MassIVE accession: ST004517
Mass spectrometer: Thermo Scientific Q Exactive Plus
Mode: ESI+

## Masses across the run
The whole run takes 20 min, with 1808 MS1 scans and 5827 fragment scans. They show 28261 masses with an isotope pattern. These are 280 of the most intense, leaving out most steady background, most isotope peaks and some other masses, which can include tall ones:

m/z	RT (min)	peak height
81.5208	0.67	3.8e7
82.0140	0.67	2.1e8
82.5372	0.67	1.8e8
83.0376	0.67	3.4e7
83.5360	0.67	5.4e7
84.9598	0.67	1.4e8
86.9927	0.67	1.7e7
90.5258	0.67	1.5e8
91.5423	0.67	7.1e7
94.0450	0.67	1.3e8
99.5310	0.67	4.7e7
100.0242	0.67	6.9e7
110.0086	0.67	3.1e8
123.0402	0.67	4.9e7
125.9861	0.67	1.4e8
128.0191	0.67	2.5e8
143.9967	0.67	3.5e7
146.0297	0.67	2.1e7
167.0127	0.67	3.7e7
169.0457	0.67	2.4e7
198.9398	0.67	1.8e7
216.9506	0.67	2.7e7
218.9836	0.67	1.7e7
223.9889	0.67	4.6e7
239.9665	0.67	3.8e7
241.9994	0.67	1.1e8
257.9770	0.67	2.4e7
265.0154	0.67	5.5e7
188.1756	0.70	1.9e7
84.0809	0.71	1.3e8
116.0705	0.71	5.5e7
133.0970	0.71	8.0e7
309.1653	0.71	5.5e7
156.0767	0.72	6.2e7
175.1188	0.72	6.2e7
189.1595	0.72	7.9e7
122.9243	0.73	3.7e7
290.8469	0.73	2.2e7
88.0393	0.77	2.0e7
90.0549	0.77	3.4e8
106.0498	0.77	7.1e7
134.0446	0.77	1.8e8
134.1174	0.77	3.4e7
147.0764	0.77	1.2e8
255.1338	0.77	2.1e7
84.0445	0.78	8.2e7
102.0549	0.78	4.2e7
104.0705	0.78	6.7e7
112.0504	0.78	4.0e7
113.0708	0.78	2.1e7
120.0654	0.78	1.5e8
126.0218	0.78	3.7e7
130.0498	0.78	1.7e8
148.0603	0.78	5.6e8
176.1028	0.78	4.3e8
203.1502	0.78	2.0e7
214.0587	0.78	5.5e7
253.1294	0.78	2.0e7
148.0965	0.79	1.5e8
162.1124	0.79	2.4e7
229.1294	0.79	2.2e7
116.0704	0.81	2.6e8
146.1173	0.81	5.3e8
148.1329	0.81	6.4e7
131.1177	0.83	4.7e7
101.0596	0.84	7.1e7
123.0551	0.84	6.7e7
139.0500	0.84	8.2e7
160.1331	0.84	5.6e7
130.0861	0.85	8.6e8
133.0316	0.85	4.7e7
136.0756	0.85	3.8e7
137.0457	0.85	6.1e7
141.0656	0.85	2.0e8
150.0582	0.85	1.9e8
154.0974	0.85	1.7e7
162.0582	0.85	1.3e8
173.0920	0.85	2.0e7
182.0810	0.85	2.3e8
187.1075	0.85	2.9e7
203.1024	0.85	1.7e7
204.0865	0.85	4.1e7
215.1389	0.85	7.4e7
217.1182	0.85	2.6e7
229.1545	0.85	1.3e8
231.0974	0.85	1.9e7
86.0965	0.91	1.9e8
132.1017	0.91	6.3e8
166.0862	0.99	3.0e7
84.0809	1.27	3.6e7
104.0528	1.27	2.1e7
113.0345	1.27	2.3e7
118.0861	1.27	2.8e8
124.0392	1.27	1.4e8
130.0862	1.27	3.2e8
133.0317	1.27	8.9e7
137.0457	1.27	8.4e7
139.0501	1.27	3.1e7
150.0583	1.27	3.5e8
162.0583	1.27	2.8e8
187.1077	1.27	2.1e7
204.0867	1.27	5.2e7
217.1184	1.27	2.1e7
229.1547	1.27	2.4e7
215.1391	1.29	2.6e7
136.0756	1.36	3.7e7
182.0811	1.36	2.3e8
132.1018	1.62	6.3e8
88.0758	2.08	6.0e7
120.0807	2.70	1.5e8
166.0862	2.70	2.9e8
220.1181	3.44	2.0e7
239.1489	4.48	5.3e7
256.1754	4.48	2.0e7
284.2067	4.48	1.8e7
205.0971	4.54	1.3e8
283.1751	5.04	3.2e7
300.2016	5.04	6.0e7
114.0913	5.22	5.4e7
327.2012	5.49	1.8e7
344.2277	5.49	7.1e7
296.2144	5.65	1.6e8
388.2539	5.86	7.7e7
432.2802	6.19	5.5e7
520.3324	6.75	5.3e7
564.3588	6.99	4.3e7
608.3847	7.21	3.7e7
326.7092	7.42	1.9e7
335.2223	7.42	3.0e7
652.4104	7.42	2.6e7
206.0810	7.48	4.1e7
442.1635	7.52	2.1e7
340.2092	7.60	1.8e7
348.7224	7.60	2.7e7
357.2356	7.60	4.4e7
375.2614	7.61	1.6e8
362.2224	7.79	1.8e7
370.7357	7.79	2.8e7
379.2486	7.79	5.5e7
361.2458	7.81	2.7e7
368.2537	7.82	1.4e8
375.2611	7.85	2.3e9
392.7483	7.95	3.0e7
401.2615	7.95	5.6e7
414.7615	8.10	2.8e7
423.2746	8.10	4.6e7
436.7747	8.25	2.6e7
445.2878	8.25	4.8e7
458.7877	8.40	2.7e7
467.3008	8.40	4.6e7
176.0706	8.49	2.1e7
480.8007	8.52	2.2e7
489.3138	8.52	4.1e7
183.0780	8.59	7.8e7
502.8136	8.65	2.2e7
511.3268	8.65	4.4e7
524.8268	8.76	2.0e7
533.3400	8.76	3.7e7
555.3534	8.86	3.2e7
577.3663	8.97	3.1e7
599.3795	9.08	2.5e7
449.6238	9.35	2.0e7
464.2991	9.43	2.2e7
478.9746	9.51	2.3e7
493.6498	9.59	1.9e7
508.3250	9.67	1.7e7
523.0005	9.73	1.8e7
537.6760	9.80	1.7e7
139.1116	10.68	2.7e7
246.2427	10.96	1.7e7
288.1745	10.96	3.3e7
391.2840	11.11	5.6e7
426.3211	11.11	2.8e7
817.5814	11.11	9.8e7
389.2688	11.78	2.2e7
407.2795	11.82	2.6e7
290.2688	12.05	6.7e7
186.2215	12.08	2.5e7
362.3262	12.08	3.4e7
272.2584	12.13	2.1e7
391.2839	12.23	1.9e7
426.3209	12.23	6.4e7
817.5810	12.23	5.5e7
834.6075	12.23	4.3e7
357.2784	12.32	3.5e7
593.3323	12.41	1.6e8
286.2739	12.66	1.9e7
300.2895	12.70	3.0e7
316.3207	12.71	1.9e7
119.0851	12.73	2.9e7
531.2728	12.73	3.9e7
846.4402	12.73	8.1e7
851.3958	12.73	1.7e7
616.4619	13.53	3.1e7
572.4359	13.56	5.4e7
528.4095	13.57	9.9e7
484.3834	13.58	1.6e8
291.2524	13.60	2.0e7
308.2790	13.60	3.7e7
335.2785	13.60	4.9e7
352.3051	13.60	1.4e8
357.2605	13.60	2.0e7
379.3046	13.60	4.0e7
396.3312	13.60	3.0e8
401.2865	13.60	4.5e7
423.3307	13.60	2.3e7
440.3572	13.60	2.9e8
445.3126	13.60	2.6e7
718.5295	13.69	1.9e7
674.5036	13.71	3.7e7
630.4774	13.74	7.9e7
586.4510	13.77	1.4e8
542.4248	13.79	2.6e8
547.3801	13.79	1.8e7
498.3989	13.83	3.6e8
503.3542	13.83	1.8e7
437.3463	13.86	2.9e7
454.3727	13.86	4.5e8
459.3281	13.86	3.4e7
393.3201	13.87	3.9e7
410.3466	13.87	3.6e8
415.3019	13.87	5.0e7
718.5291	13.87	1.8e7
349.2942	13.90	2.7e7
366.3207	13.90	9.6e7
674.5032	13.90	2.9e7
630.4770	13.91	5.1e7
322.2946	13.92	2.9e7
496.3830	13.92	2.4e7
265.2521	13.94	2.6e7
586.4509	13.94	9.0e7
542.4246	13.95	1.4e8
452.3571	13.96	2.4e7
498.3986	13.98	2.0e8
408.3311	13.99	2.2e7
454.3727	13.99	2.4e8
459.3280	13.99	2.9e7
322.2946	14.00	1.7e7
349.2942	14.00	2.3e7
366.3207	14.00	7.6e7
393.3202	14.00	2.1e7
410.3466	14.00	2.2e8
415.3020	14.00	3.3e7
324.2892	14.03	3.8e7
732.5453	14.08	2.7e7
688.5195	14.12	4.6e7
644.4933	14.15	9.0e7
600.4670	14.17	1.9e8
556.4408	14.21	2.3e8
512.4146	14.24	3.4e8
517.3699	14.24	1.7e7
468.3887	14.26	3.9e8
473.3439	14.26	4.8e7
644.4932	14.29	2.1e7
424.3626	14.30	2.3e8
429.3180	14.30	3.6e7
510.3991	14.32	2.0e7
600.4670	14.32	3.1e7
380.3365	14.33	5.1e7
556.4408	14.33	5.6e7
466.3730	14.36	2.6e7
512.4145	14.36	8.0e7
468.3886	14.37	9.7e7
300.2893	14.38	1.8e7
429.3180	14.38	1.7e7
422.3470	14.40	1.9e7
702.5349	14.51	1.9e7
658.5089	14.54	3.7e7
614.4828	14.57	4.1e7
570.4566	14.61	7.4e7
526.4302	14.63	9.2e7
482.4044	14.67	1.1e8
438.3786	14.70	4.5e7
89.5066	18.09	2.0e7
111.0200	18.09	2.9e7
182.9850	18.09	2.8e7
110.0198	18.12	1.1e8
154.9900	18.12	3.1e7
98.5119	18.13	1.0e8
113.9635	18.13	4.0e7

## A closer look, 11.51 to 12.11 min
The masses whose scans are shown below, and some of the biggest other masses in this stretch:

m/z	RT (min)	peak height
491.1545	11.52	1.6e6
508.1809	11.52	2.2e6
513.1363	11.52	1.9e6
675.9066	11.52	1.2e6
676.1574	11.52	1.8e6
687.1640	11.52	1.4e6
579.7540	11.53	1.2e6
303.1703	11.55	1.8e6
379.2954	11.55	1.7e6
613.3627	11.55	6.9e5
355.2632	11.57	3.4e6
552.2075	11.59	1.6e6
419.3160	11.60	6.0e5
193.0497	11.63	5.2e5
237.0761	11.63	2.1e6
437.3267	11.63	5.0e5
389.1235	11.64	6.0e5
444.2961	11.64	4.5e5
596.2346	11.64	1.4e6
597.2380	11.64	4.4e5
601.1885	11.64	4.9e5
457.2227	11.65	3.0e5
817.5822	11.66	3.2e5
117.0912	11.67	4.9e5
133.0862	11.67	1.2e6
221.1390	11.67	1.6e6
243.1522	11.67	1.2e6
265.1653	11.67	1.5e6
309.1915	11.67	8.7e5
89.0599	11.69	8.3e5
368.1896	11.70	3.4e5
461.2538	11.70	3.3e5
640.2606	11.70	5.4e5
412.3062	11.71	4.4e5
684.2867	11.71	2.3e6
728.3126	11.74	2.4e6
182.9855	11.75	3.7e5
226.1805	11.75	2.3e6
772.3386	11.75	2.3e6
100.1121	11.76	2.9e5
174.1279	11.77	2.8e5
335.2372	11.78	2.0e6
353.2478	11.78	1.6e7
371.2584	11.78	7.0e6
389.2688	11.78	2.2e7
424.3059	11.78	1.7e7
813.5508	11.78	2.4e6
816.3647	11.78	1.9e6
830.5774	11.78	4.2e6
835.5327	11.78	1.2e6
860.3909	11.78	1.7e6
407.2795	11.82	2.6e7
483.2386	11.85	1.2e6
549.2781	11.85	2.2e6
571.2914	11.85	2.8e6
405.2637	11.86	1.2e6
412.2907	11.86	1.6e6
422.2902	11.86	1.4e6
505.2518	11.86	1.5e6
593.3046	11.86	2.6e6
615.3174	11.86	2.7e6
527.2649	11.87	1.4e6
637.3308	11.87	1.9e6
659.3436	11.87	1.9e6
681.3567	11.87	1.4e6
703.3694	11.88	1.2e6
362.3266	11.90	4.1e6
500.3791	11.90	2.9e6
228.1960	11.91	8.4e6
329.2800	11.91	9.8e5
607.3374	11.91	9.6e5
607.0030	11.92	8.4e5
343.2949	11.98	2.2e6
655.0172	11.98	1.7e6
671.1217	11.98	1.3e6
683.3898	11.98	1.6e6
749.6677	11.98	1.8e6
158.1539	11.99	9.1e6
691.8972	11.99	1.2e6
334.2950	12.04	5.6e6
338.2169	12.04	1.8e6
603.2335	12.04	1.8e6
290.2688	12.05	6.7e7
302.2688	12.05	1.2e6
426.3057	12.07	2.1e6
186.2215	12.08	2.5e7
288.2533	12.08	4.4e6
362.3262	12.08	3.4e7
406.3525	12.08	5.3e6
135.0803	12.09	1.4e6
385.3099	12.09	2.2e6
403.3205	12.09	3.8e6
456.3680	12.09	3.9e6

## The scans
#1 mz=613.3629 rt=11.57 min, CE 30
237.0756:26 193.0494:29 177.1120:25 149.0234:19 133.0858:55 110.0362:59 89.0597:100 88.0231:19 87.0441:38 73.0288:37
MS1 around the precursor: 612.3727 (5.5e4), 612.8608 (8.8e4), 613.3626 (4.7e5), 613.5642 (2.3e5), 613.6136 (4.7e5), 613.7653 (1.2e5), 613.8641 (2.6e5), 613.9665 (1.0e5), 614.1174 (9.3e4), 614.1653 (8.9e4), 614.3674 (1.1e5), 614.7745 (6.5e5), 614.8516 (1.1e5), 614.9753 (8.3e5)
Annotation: Low-mass fragments fit 89.0597 C4H9O2+, 87.0441 C4H7O2+, 73.0288 C3H5O2+. The spectrum may be mixed.

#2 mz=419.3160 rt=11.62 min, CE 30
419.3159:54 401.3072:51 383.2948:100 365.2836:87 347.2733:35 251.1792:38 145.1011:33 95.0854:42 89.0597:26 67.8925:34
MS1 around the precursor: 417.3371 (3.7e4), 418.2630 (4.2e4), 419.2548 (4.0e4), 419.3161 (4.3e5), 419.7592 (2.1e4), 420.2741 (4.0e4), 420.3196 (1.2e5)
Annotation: Composition C26H43O4+; not identified further. Confidence 0.98. Likely class: Steroids and steroid derivatives.
Peak assignments:
419.3159 precursor
383.2948 C26H39O2+ (2 H2O lost)
365.2836 C26H37O+ (3 H2O lost)
347.2733 C26H35+
145.1011 C11H13+
95.0854 C7H11+

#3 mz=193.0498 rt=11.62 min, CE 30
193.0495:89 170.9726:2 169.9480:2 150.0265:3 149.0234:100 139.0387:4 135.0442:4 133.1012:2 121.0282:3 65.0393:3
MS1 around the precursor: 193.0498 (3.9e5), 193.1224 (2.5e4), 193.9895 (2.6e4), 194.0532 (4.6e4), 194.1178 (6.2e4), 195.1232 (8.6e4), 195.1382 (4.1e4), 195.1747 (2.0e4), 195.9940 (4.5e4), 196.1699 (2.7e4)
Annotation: Composition C10H9O4+; not identified further. Confidence 1.00.
Peak assignments:
193.0495 precursor
149.0234 C8H5O3+ (C2H4O lost)
135.0442 C8H7O2+ (C2H2O2 lost)

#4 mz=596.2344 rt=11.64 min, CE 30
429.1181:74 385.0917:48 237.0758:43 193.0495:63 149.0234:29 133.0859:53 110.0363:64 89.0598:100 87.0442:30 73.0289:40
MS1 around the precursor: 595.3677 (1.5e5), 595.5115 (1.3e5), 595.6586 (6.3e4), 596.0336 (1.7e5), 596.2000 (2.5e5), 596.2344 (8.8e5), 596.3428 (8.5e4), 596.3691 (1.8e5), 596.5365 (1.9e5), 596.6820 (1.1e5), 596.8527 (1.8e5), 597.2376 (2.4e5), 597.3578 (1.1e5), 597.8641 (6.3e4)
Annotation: Ion formula probably C28H38NO13+. Confidence 0.50. The spectrum may be mixed.
Peak assignments:
237.0758 C12H13O5+
193.0495 C10H9O4+
149.0234 C8H5O3+
110.0363 C6H6O2+•
89.0598 C4H9O2+
87.0442 C4H7O2+
73.0289 C3H5O2+

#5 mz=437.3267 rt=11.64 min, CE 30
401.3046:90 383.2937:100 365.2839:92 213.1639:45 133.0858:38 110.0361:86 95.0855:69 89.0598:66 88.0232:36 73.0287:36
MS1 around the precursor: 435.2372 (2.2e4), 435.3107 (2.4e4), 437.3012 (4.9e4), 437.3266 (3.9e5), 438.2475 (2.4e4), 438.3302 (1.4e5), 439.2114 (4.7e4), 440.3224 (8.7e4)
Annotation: Ion C26H45O5+, likely [M+H]+ of C26H44O5; structure open. Confidence 0.82. Likely class: Steroids and steroid derivatives.
Peak assignments:
401.3046 C26H41O3+ (2 H2O lost)
383.2937 C26H39O2+ (3 H2O lost)
365.2839 C26H37O+
213.1639 C16H21+
110.0361 C6H6O2+•
95.0855 C7H11+
73.0287 C3H5O2+

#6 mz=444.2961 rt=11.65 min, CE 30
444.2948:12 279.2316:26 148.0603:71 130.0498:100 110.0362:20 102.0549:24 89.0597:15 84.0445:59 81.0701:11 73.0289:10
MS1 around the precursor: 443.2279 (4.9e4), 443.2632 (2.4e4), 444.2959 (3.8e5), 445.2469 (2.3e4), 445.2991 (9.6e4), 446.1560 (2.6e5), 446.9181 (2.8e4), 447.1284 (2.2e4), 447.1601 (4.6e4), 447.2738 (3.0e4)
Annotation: Tentatively 2-(17-carboxyheptadecanoylamino)pentanedioic acid, O=C(O)CCCCCCCCCCCCCCCCC(=O)NC(CCC(=O)O)C(=O)O or a related isomer (C23H41NO7, [M+H]+). Confidence 0.52.
Candidates for C23H41NO7 [M+H]+, with the chance of each:
2-(17-carboxyheptadecanoylamino)pentanedioic acid, O=C(O)CCCCCCCCCCCCCCCCC(=O)NC(CCC(=O)O)C(=O)O, p=0.17
O=C(O)CCC(NC(=O)CCCCCCCC1OC1CCCCCCCCO)C(=O)O (in silico), p=0.05
CCCCCCC(O)CC1OC1CCCCCCCC(=O)NC(CCC(=O)O)C(=O)O (in silico), p=0.04
something else, p=0.74
Peak assignments:
444.2948 precursor
279.2316 C18H31O2+
148.0603 C5H10NO4+
130.0498 C5H8NO3+
110.0362 C6H6O2+•
102.0549 C4H8NO2+
89.0597 C4H9O2+
84.0445 C4H6NO+
81.0701 C6H9+
73.0289 C3H5O2+

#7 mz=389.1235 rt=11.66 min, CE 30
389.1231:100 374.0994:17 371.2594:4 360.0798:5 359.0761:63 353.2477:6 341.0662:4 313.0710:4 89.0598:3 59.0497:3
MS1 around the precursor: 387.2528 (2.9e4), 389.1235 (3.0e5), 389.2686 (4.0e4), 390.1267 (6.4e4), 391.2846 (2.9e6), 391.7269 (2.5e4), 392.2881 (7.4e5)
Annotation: Ion C20H21O8+, likely [M+H]+ of C20H20O8; structure open. Confidence 0.95. Likely class: Flavonoids.
Peak assignments:
389.1231 precursor
374.0994 C19H18O8+•
359.0761 C18H15O8+ (C2H6 lost)
341.0662 C18H13O7+
313.0710 C17H13O6+ (C3H8O2 lost)
89.0598 C4H9O2+
59.0497 C3H7O+

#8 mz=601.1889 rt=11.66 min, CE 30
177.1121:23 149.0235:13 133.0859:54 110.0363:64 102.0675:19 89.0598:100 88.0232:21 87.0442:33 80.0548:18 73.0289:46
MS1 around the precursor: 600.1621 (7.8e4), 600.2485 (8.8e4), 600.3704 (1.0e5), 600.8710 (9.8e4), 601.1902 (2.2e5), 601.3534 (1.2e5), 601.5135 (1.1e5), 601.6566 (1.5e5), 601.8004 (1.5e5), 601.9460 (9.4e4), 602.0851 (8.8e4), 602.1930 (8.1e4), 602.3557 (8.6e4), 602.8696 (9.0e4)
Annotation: Ion formula probably C28H34NaO13+. This ion alone may not settle the call. Confidence 0.69. The spectrum may be mixed.
Peak assignments:
177.1121 C8H17O4+
149.0235 C8H5O3+
110.0363 C6H6O2+•
89.0598 C4H9O2+
87.0442 C4H7O2+
73.0289 C3H5O2+

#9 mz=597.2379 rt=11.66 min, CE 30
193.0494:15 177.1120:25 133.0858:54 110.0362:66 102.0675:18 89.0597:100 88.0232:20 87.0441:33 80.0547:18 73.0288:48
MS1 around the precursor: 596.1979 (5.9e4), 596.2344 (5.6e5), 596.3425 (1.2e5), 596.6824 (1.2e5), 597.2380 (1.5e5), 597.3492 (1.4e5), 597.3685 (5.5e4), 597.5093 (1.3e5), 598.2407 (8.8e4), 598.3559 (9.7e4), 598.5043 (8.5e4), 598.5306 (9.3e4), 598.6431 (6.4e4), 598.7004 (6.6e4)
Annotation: Ranked ion formulas (unconfirmed): C25H41O16+, score 0.63. Under C25H41O16+: peaks explained: 193.0494 C10H9O4+, 177.1120 C8H17O4+, 89.0597 C4H9O2+, 87.0441 C4H7O2+, 73.0288 C3H5O2+. The spectrum may be mixed.

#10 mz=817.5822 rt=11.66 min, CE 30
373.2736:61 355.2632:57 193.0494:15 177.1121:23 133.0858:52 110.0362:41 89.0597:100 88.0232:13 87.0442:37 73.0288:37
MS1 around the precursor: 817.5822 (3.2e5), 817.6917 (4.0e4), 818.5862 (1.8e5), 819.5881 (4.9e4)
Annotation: Composition C48H81O10+; not identified further. Confidence 0.98.
Peak assignments:
373.2736 C24H37O3+
355.2632 C24H35O2+
193.0494 C10H9O4+
110.0362 C6H6O2+•
87.0442 C4H7O2+
73.0288 C3H5O2+

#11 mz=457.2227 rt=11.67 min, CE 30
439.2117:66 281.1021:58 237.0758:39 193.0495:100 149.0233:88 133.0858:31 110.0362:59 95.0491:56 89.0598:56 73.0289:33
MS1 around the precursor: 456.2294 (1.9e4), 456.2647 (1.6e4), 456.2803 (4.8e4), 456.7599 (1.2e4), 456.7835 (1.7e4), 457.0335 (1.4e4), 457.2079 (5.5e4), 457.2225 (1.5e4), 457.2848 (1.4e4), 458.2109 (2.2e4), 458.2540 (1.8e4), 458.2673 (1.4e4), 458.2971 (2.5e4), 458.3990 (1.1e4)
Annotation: Ranked ion formulas (unconfirmed): C26H33O7+, score 0.95. Under C26H33O7+: fragment formulas: 439.2117 C26H31O6+, 281.1021 C14H17O6+, 237.0758 C12H13O5+, 193.0495 C10H9O4+, 149.0233 C8H5O3+, 95.0491 C6H7O+, 73.0289 C3H5O2+. Losses from the precursor: H2O to 439.2117. The spectrum may be mixed.

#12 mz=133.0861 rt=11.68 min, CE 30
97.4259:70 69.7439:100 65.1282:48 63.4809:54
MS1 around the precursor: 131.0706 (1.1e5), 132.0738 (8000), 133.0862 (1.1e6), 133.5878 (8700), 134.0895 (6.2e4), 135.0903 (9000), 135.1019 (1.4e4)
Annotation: Ion formula probably C6H13O3+. Possibly formed in the source. Some main peaks are unassigned, so the spectrum may be mixed.

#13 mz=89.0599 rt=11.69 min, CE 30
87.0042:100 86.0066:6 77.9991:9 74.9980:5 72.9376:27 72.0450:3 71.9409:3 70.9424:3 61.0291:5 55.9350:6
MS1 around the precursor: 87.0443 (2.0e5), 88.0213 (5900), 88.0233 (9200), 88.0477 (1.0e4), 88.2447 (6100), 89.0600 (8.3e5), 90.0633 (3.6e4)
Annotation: Ion C4H9O2+, likely [M+H]+ of C4H8O2; structure open. Some main peaks are unassigned, so the spectrum may be mixed.

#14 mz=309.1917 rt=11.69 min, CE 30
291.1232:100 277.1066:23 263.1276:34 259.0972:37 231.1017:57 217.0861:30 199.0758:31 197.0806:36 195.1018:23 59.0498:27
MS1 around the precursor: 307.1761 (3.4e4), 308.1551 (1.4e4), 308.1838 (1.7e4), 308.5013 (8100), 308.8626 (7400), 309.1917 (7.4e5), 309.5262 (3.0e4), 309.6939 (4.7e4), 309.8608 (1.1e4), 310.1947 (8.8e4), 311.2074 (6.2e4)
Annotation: Unknown.

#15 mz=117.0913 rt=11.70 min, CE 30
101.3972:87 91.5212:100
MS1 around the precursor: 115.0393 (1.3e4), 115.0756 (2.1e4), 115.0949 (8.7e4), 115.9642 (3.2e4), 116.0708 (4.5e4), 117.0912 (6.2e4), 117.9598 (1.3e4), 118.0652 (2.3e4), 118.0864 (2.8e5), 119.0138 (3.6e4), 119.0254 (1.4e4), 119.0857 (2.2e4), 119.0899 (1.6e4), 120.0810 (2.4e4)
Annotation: Ion formula probably C6H13O2+. Possibly formed in the source. Some main peaks are unassigned, so the spectrum may be mixed.

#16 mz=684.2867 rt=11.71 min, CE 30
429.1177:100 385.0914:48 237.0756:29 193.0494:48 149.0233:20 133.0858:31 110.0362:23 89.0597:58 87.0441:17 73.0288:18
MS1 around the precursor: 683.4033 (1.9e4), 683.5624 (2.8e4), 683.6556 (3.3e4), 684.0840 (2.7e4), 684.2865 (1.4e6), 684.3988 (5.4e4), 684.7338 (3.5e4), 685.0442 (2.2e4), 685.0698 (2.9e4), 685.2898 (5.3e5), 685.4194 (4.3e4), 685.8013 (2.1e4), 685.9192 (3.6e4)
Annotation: Ion formula probably C32H46NO15+. Confidence 0.68.
Peak assignments:
237.0756 C12H13O5+
193.0494 C10H9O4+
149.0233 C8H5O3+
110.0362 C6H6O2+•
89.0597 C4H9O2+
87.0441 C4H7O2+
73.0288 C3H5O2+

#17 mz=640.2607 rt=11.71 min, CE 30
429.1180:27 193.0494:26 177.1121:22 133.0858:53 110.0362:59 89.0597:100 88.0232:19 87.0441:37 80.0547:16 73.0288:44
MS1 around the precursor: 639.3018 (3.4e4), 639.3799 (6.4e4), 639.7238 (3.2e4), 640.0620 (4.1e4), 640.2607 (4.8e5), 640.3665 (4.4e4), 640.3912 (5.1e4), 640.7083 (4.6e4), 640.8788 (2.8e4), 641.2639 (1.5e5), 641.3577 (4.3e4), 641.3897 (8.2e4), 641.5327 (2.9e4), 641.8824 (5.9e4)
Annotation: Ion formula probably C30H42NO14+. The call may need more than this one scan. Confidence 0.59.
Peak assignments:
193.0494 C10H9O4+
177.1121 C8H17O4+
110.0362 C6H6O2+•
89.0597 C4H9O2+
87.0441 C4H7O2+
73.0288 C3H5O2+

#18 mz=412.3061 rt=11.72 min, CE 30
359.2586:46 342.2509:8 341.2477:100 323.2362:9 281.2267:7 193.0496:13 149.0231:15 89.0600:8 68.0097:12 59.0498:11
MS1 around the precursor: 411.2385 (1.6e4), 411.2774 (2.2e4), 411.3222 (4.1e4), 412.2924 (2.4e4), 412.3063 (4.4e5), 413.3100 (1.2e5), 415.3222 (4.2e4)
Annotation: [M+NH4]+ of C23H38O5; probably Norcholic acid, CC(CC(=O)O)C1CCC2C3C(O)CC4CC(O)CCC4(C)C3CC(O)C12C or a near isomer. Confidence 0.74. Likely class: Steroids and steroid derivatives.
Candidates for C23H38O5 [M+NH4]+, with the chance of each:
Norcholic acid, CC(CC(=O)O)C1CCC2C3C(O)CC4CC(O)CCC4(C)C3CC(O)C12C, p=0.28
CC(CCC(=O)O)C1CCC2C1C(O)CC1C2C(O)CC2CC(O)CCC21C, p=0.07
CC(CCC(=O)O)C1CCC2C3C(O)CC4CC(O)CCC4C3CC(O)C12C, p=0.05
Noravicholic acid, CC(CC(=O)O)C1C(O)CC2C3C(O)CC4CC(O)CCC4(C)C3CCC21C, p=0.03
something else, p=0.57
Peak assignments:
359.2586 C23H35O3+ (2 H2O + NH3 lost)
341.2477 C23H33O2+
323.2362 C23H31O+
281.2267 C21H29+
193.0496 C10H9O4+
149.0231 C8H5O3+
59.0498 C3H7O+

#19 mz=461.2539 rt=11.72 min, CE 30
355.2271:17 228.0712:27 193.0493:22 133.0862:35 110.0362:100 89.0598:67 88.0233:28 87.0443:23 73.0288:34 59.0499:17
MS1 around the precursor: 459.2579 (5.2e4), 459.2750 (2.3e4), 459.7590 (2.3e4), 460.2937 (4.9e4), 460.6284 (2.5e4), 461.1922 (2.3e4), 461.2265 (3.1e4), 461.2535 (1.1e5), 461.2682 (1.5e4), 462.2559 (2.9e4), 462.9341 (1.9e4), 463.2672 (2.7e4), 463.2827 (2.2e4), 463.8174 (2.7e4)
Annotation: Ion C26H37O7+, likely [M+H]+ of C26H36O7; structure open. A better scan would help confirm this. Confidence 0.87.
Peak assignments:
355.2271 C23H31O3+
193.0493 C10H9O4+
110.0362 C6H6O2+•
87.0443 C4H7O2+
73.0288 C3H5O2+
59.0499 C3H7O+

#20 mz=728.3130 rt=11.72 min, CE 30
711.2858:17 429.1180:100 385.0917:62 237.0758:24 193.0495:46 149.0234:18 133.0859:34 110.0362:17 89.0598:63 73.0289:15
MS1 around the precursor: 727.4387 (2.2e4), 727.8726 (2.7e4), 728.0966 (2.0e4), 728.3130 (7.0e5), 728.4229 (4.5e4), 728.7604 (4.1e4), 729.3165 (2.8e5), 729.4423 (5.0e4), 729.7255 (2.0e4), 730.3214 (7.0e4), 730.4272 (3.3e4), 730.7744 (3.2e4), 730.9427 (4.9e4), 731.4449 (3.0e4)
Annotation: Ion C34H50NO16+, likely [M+NH4]+ of C34H46O16; structure open. Confidence 0.85.
Candidates for C34H46O16 [M+NH4]+, with the chance of each:
O=C(OCCOCCOCCOCCO)c1ccc(C(=O)OCCOC(=O)c2ccc(C(=O)OCCOCCOCCOCCO)cc2)cc1 (in silico), p=0.12
O=C(OCCOCCOCCOCCO)c1cccc(C(=O)OCCOC(=O)c2cccc(C(=O)OCCOCCOCCOCCO)c2)c1 (in silico), p=0.03
something else, p=0.85
Peak assignments:
711.2858 C34H47O16+ (NH3 lost)
385.0917 C20H17O8+
237.0758 C12H13O5+
193.0495 C10H9O4+
149.0234 C8H5O3+
110.0362 C6H6O2+•
89.0598 C4H9O2+
73.0289 C3H5O2+

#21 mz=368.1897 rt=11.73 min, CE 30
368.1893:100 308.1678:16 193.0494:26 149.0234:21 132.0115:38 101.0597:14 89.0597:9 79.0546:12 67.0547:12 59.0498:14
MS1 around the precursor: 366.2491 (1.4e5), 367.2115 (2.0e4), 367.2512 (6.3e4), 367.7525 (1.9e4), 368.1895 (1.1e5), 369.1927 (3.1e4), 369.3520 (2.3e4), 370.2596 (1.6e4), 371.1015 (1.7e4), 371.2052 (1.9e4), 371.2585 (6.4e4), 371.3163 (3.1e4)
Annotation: Ion C19H30NO4S+, likely [M+H]+ of C19H29NO4S; structure open. A better scan would help confirm this. Confidence 0.85.
Peak assignments:
368.1893 precursor
308.1678 C17H26NO2S+ (C2H4O2 lost)
193.0494 C10H9O4+
149.0234 C8H5O3+
132.0115 C4H6NO2S+
101.0597 C5H9O2+
79.0546 C6H7+
67.0547 C5H7+
59.0498 C3H7O+

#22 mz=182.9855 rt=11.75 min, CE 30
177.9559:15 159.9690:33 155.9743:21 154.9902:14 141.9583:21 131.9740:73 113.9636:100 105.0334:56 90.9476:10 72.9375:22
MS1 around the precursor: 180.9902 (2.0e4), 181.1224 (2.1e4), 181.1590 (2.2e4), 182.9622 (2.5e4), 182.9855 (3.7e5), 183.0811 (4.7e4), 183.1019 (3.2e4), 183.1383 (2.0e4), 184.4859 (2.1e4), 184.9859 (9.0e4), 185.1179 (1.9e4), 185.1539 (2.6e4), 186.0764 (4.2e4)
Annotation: Likely inorganic or metal-containing ion. Confidence 0.80.

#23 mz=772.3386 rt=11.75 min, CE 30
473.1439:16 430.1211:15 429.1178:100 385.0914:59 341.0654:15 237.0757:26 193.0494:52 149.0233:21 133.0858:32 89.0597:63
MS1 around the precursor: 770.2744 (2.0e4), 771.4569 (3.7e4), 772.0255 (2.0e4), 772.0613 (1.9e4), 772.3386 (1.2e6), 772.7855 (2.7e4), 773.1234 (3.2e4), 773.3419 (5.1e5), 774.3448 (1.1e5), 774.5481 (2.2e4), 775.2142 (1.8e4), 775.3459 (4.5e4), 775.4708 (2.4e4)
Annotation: Ion C36H54NO17+, likely [M+NH4]+ of C36H50O17; structure open. Confidence 0.77.
Peak assignments:
385.0914 C20H17O8+
341.0654 C18H13O7+
237.0757 C12H13O5+
193.0494 C10H9O4+
149.0233 C8H5O3+
89.0597 C4H9O2+

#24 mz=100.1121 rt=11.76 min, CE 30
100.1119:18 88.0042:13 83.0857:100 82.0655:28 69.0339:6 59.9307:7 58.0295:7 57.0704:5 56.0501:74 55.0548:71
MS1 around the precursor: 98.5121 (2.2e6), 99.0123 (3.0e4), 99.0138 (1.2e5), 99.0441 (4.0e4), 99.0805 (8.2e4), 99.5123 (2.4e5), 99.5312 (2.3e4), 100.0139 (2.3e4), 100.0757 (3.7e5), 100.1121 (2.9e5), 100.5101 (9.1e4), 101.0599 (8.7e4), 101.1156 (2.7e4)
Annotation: Ion C6H14N+, likely [M+H]+ of C6H13N; structure open. Confidence 0.98.
Candidates for C6H13N [M+H]+, with the chance of each:
Cyclohexylamine, NC1CCCCC1, p=0.29
something else, p=0.71
Peak assignments:
100.1119 precursor
83.0857 C6H11+ (NH3 lost)
57.0704 C4H9+ (C2H5N lost)
56.0501 C3H6N+ (C3H8 lost)
55.0548 C4H7+ (C2H7N lost)

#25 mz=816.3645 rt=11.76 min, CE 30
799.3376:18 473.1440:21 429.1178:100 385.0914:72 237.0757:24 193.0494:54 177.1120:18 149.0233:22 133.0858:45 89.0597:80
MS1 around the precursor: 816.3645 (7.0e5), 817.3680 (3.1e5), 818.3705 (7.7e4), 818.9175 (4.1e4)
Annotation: Ion C38H58NO18+, likely [M+NH4]+ of C38H54O18; structure open. Confidence 0.77.
Peak assignments:
799.3376 C38H55O18+ (NH3 lost)
429.1178 C22H21O9+
385.0914 C20H17O8+
237.0757 C12H13O5+
193.0494 C10H9O4+
177.1120 C8H17O4+
149.0233 C8H5O3+
89.0597 C4H9O2+

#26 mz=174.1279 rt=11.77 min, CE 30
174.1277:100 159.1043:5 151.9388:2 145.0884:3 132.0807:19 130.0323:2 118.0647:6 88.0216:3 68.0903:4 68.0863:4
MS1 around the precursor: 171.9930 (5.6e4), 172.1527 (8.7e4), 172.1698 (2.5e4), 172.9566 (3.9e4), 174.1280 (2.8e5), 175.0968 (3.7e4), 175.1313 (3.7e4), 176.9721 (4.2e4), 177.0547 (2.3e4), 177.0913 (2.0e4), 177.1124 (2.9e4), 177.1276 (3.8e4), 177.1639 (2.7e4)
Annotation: [M+H]+ of C12H15N; probably 2,2,4-Trimethyl-1,2-dihydroquinoline, CC1=CC(C)(C)Nc2ccccc21 or a near isomer. Confidence 0.86. Likely class: Quinolines and derivatives.
Candidates for C12H15N [M+H]+, with the chance of each:
2,2,4-Trimethyl-1,2-dihydroquinoline, CC1=CC(C)(C)Nc2ccccc21, p=0.46
something else, p=0.54
Peak assignments:
174.1277 precursor
159.1043 C11H13N+•
145.0884 C10H11N+•
132.0807 C9H10N+ (C3H6 lost)
118.0647 C8H8N+ (C4H8 lost)

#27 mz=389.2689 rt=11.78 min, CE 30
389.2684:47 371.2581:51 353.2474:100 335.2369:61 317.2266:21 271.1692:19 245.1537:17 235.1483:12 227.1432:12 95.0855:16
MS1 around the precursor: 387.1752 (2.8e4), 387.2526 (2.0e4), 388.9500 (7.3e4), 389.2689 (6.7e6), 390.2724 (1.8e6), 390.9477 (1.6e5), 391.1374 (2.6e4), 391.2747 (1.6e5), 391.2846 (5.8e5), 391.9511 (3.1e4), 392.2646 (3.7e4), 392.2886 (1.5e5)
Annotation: Composition C24H37O4+; not identified further. Confidence 1.00. Likely class: Steroids and steroid derivatives.
Peak assignments:
389.2684 precursor
371.2581 C24H35O3+ (H2O lost)
353.2474 C24H33O2+ (2 H2O lost)
335.2369 C24H31O+ (3 H2O lost)
317.2266 C24H29+
271.1692 C18H23O2+
245.1537 C16H21O2+
227.1432 C16H19O+
95.0855 C7H11+

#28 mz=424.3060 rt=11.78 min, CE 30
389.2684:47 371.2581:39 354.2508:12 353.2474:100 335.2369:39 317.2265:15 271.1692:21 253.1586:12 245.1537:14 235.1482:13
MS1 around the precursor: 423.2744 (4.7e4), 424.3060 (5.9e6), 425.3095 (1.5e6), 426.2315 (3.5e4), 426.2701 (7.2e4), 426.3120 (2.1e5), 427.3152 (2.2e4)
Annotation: Tentatively 7-Ketodeoxycholic acid, CC(CCC(=O)O)C1CCC2C3C(=O)CC4CC(O)CCC4(C)C3CC(O)C12C (C24H38O5, [M+NH4]+). Confidence 0.67. Likely class: Steroids and steroid derivatives.
Candidates for C24H38O5 [M+NH4]+, with the chance of each:
7-Ketodeoxycholic acid, CC(CCC(=O)O)C1CCC2C3C(=O)CC4CC(O)CCC4(C)C3CC(O)C12C, p=0.67
something else, p=0.33
Peak assignments:
389.2684 C24H37O4+ (H2O + NH3 lost)
371.2581 C24H35O3+ (2 H2O + NH3 lost)
353.2474 C24H33O2+
335.2369 C24H31O+

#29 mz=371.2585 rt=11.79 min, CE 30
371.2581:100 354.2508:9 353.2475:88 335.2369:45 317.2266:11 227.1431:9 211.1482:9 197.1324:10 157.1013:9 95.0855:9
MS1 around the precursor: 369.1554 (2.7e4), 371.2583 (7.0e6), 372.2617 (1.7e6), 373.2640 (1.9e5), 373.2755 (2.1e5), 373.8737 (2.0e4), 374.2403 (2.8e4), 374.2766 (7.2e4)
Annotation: Elutes with scan 28, and together they fit one molecule, C24H38O5, as [M+NH4]+ there and [M+H-2H2O]+ here. That would make the ion C24H35O3+.
Peak assignments:
371.2581 precursor
353.2475 C24H33O2+ (H2O lost)
335.2369 C24H31O+ (2 H2O lost)
317.2266 C24H29+ (3 H2O lost)
227.1431 C16H19O+
211.1482 C16H19+
197.1324 C15H17+
157.1013 C12H13+
95.0855 C7H11+

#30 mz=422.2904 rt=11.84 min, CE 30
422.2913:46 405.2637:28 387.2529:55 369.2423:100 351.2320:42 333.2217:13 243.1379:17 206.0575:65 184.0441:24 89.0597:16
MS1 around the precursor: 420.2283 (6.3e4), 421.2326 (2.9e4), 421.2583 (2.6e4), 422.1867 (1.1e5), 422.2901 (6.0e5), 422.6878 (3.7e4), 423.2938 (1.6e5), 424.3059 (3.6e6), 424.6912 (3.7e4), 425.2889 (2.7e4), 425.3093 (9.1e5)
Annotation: Ion C24H40NO5+, likely [M+NH4]+ of C24H36O5; structure open. Confidence 0.95. Likely class: Steroids and steroid derivatives.
Candidates for C24H36O5 [M+NH4]+, with the chance of each:
12alpha-hydroxy-3,7-diketocholanic acid, CC(CCC(=O)O)C1CCC2C3C(=O)CC4CC(=O)CCC4(C)C3CC(O)C12C, p=0.21
6,7-diketolithocholic acid, CC(CCC(=O)O)C1CCC2C3C(=O)C(=O)C4CC(O)CCC4(C)C3CCC12C, p=0.05
CC(CCC(=O)O)C1CCC2C3CC(=O)C4=CC(O)CCC4(C)C3CC(O)C12C, p=0.03
something else, p=0.71
Peak assignments:
422.2913 precursor
405.2637 C24H37O5+ (NH3 lost)
387.2529 C24H35O4+ (H2O + NH3 lost)
369.2423 C24H33O3+ (2 H2O + NH3 lost)
351.2320 C24H31O2+
333.2217 C24H29O+
206.0575 C11H10O4+•

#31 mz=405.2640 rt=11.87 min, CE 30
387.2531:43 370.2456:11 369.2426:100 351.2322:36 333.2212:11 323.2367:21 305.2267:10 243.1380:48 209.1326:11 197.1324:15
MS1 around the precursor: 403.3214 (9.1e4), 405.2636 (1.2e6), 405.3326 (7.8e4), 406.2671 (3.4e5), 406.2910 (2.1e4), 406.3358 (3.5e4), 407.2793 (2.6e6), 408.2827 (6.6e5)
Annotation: Appears at about the same time as scan 30, and together they fit one molecule, C24H36O5, as [M+NH4]+ there and [M+H]+ here. Tentative: 3a-7,12-diketo-cholanic-acid (C24H36O5, [M+H]+), O=C(O)CCC(C)C1CCC2C3C(=O)CC4CC(O)CCC4(C)C3CC(=O)C12C, or a close isomer. Compound class: Lipids and lipid-like molecules > Steroids and steroid derivatives.
Peak assignments:
387.2531 C24H35O4+ (H2O lost)
369.2426 C24H33O3+ (2 H2O lost)
351.2322 C24H31O2+ (3 H2O lost)
333.2212 C24H29O+
323.2367 C23H31O+
305.2267 C23H29+
243.1380 C16H19O2+
209.1326 C16H17+
197.1324 C15H17+

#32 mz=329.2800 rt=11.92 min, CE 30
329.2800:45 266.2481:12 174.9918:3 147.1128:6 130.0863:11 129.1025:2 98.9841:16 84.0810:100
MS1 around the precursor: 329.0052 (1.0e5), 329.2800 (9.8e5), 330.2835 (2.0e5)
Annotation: Level 2: Lauroyl Lysine | C18H36N2O3 | [M+H]+ | CCCCCCCCCCCC(=O)NCCCCC(N)C(=O)O The spectrum does not separate it from Lys-C12:0.
Peak assignments:
329.2800 precursor
266.2481 C17H32NO+ (CH5NO2 lost)
147.1128 C6H15N2O2+
130.0863 C6H12NO2+
129.1025 C6H13N2O+
84.0810 C5H10N+

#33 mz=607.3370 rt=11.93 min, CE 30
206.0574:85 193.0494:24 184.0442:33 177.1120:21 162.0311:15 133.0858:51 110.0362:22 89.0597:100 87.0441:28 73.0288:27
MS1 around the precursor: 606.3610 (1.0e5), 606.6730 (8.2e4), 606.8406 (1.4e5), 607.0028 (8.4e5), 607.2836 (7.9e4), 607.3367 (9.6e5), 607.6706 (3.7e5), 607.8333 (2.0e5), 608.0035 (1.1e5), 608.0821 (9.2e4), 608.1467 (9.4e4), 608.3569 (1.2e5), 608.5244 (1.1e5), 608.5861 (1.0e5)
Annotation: Ranked ion formulas (unconfirmed): C33H52O8P+, score 0.12; C35H47N2O7+, score 0.12. Low-mass fragments fit 89.0597 C4H9O2+, 87.0441 C4H7O2+, 73.0288 C3H5O2+. The spectrum may be mixed.

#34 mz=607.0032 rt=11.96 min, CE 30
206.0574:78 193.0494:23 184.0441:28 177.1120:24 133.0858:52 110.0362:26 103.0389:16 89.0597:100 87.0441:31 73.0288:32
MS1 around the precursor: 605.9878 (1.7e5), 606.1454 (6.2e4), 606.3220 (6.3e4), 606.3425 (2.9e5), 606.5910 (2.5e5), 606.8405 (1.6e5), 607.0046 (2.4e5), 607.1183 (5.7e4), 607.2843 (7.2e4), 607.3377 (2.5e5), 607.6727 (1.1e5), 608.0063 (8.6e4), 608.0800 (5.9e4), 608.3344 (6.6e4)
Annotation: Ranked ion formulas (unconfirmed): C24H17O15P2+, score 0.32. Low-mass fragments fit 103.0389 C4H7O3+, 89.0597 C4H9O2+, 87.0441 C4H7O2+, 73.0288 C3H5O2+. The spectrum may be mixed.

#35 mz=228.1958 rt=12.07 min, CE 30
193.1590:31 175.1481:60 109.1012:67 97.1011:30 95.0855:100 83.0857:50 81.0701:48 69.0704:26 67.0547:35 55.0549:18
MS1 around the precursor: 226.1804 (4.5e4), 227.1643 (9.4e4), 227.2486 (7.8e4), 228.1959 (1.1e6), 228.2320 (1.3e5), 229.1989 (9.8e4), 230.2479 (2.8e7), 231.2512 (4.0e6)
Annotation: Composition C13H26NO2+; not identified further. Confidence 1.00. Likely class: Fatty Acyls.
Peak assignments:
193.1590 C13H21O+ (H2O + NH3 lost)
175.1481 C13H19+ (2 H2O + NH3 lost)
109.1012 C8H13+
97.1011 C7H13+
95.0855 C7H11+
83.0857 C6H11+
81.0701 C6H9+
69.0704 C5H9+
67.0547 C5H7+
55.0549 C4H7+

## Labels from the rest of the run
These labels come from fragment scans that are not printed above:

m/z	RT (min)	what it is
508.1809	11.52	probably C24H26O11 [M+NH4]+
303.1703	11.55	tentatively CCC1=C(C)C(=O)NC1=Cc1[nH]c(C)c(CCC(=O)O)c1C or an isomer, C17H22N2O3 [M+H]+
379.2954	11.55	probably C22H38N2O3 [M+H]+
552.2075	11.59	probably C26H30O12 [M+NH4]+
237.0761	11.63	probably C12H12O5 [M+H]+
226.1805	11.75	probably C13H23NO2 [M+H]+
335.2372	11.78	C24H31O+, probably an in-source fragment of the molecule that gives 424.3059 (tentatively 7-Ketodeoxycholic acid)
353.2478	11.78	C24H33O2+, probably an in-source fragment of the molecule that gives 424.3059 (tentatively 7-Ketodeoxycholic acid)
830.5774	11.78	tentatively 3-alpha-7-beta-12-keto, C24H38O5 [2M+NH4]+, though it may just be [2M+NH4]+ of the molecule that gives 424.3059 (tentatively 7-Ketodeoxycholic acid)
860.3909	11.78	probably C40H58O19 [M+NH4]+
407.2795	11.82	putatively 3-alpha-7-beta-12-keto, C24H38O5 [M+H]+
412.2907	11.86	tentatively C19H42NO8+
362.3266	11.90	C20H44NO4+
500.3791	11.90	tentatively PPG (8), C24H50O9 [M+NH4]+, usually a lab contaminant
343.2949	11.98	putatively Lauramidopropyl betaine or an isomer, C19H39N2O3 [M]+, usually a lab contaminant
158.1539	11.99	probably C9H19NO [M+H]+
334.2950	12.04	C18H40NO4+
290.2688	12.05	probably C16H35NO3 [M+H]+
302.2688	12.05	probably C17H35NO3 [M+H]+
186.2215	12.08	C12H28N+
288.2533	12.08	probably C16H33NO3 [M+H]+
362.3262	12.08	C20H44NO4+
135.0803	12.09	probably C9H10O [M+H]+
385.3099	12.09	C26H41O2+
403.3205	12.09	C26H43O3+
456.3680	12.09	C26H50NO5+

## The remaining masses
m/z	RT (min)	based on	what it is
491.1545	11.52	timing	probably [M+H]+ of the molecule that gives 508.1809 (C24H26O11)
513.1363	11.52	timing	probably [M+Na]+ of the molecule that gives 508.1809 (C24H26O11)
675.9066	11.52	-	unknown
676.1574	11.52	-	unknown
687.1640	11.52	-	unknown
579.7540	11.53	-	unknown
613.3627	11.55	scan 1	unknown
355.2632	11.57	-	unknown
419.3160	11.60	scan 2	C26H43O4+
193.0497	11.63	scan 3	C10H9O4+
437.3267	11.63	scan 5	probably C26H44O5 [M+H]+
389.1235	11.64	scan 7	probably C20H20O8 [M+H]+
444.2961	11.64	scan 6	tentatively 2-(17-carboxyheptadecanoylamino)pentanedioic acid or an isomer, C23H41NO7 [M+H]+
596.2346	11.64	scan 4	tentatively C28H38NO13+ (the spectrum may be mixed)
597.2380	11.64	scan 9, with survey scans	probably an isotope peak of 596.2346
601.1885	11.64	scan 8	tentatively C28H34NaO13+ (the spectrum may be mixed)
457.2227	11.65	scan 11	unknown
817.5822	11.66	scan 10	C48H81O10+
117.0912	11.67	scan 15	tentatively C6H13O2+ (the spectrum may be mixed)
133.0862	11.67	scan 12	tentatively C6H13O3+ (the spectrum may be mixed)
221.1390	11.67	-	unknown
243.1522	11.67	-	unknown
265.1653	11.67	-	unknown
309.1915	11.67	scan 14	unknown
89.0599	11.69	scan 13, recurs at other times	probably C4H8O2 [M+H]+ (the spectrum may be mixed) (perhaps background, or a peak's tail)
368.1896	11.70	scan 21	probably C19H29NO4S [M+H]+
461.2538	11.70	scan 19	probably C26H36O7 [M+H]+
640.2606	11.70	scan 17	tentatively C30H42NO14+
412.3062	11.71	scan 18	likely Norcholic acid or an isomer, C23H38O5 [M+NH4]+
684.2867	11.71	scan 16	tentatively C32H46NO15+
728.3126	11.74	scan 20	probably C34H46O16 [M+NH4]+
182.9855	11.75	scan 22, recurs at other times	probably an inorganic or metal-containing ion (perhaps background, or a peak's tail)
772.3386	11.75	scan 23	probably C36H50O17 [M+NH4]+
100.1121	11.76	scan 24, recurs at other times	probably C6H13N [M+H]+ (perhaps background, or a peak's tail)
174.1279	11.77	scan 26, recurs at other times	likely 2,2,4-Trimethyl-1,2-dihydroquinoline or an isomer, C12H15N [M+H]+, usually a lab contaminant (perhaps background, or a peak's tail)
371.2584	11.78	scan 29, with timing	probably [M+H-2H2O]+ of the molecule that gives 424.3059 (tentatively 7-Ketodeoxycholic acid)
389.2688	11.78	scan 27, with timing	probably [M+H-H2O]+ of the molecule that gives 424.3059 (tentatively 7-Ketodeoxycholic acid)
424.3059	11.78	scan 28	tentatively 7-Ketodeoxycholic acid, C24H38O5 [M+NH4]+
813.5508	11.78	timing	probably [2M+H]+ of the molecule that gives 424.3059 (tentatively 7-Ketodeoxycholic acid)
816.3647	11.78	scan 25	probably C38H54O18 [M+NH4]+
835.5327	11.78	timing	probably [2M+Na]+ of the molecule that gives 424.3059 (tentatively 7-Ketodeoxycholic acid)
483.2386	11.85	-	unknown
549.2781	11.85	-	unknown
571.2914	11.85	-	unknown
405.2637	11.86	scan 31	tentatively 3a-7,12-diketo-cholanic-acid or an isomer, C24H36O5 [M+H]+
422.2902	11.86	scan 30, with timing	probably [M+NH4]+ of the molecule that gives 405.2637 (tentatively 3a-7,12-diketo-cholanic-acid or an isomer)
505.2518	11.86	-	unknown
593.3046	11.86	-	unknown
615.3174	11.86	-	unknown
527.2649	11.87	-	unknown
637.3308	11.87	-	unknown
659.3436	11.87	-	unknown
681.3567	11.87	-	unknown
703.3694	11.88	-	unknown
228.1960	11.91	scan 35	C13H26NO2+
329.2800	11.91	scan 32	putatively Lauroyl Lysine or an isomer, C18H36N2O3 [M+H]+
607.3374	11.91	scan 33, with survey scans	probably an isotope peak of 607.0030
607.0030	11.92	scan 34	unknown
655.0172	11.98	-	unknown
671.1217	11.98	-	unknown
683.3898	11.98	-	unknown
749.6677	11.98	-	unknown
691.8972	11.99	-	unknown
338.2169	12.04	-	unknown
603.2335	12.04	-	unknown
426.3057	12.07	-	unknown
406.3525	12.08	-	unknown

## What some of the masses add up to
- At 11.52 min, 3 masses probably come from one molecule, C24H26O11: 508.1809 [M+NH4]+, 491.1545 [M+H]+ and 513.1363 [M+Na]+.
- At 11.78 min, 7 masses probably come from one molecule, tentatively 7-Ketodeoxycholic acid (C24H38O5): 424.3059 [M+NH4]+, 389.2688 [M+H-H2O]+, 371.2584 [M+H-2H2O]+, 813.5508 [2M+H]+, 835.5327 [2M+Na]+, 335.2372 fragment and 353.2478 fragment.
- At 11.86 min, 2 masses probably come from one molecule, tentatively 3a-7,12-diketo-cholanic-acid or an isomer (C24H36O5): 405.2637 [M+H]+ and 422.2902 [M+NH4]+.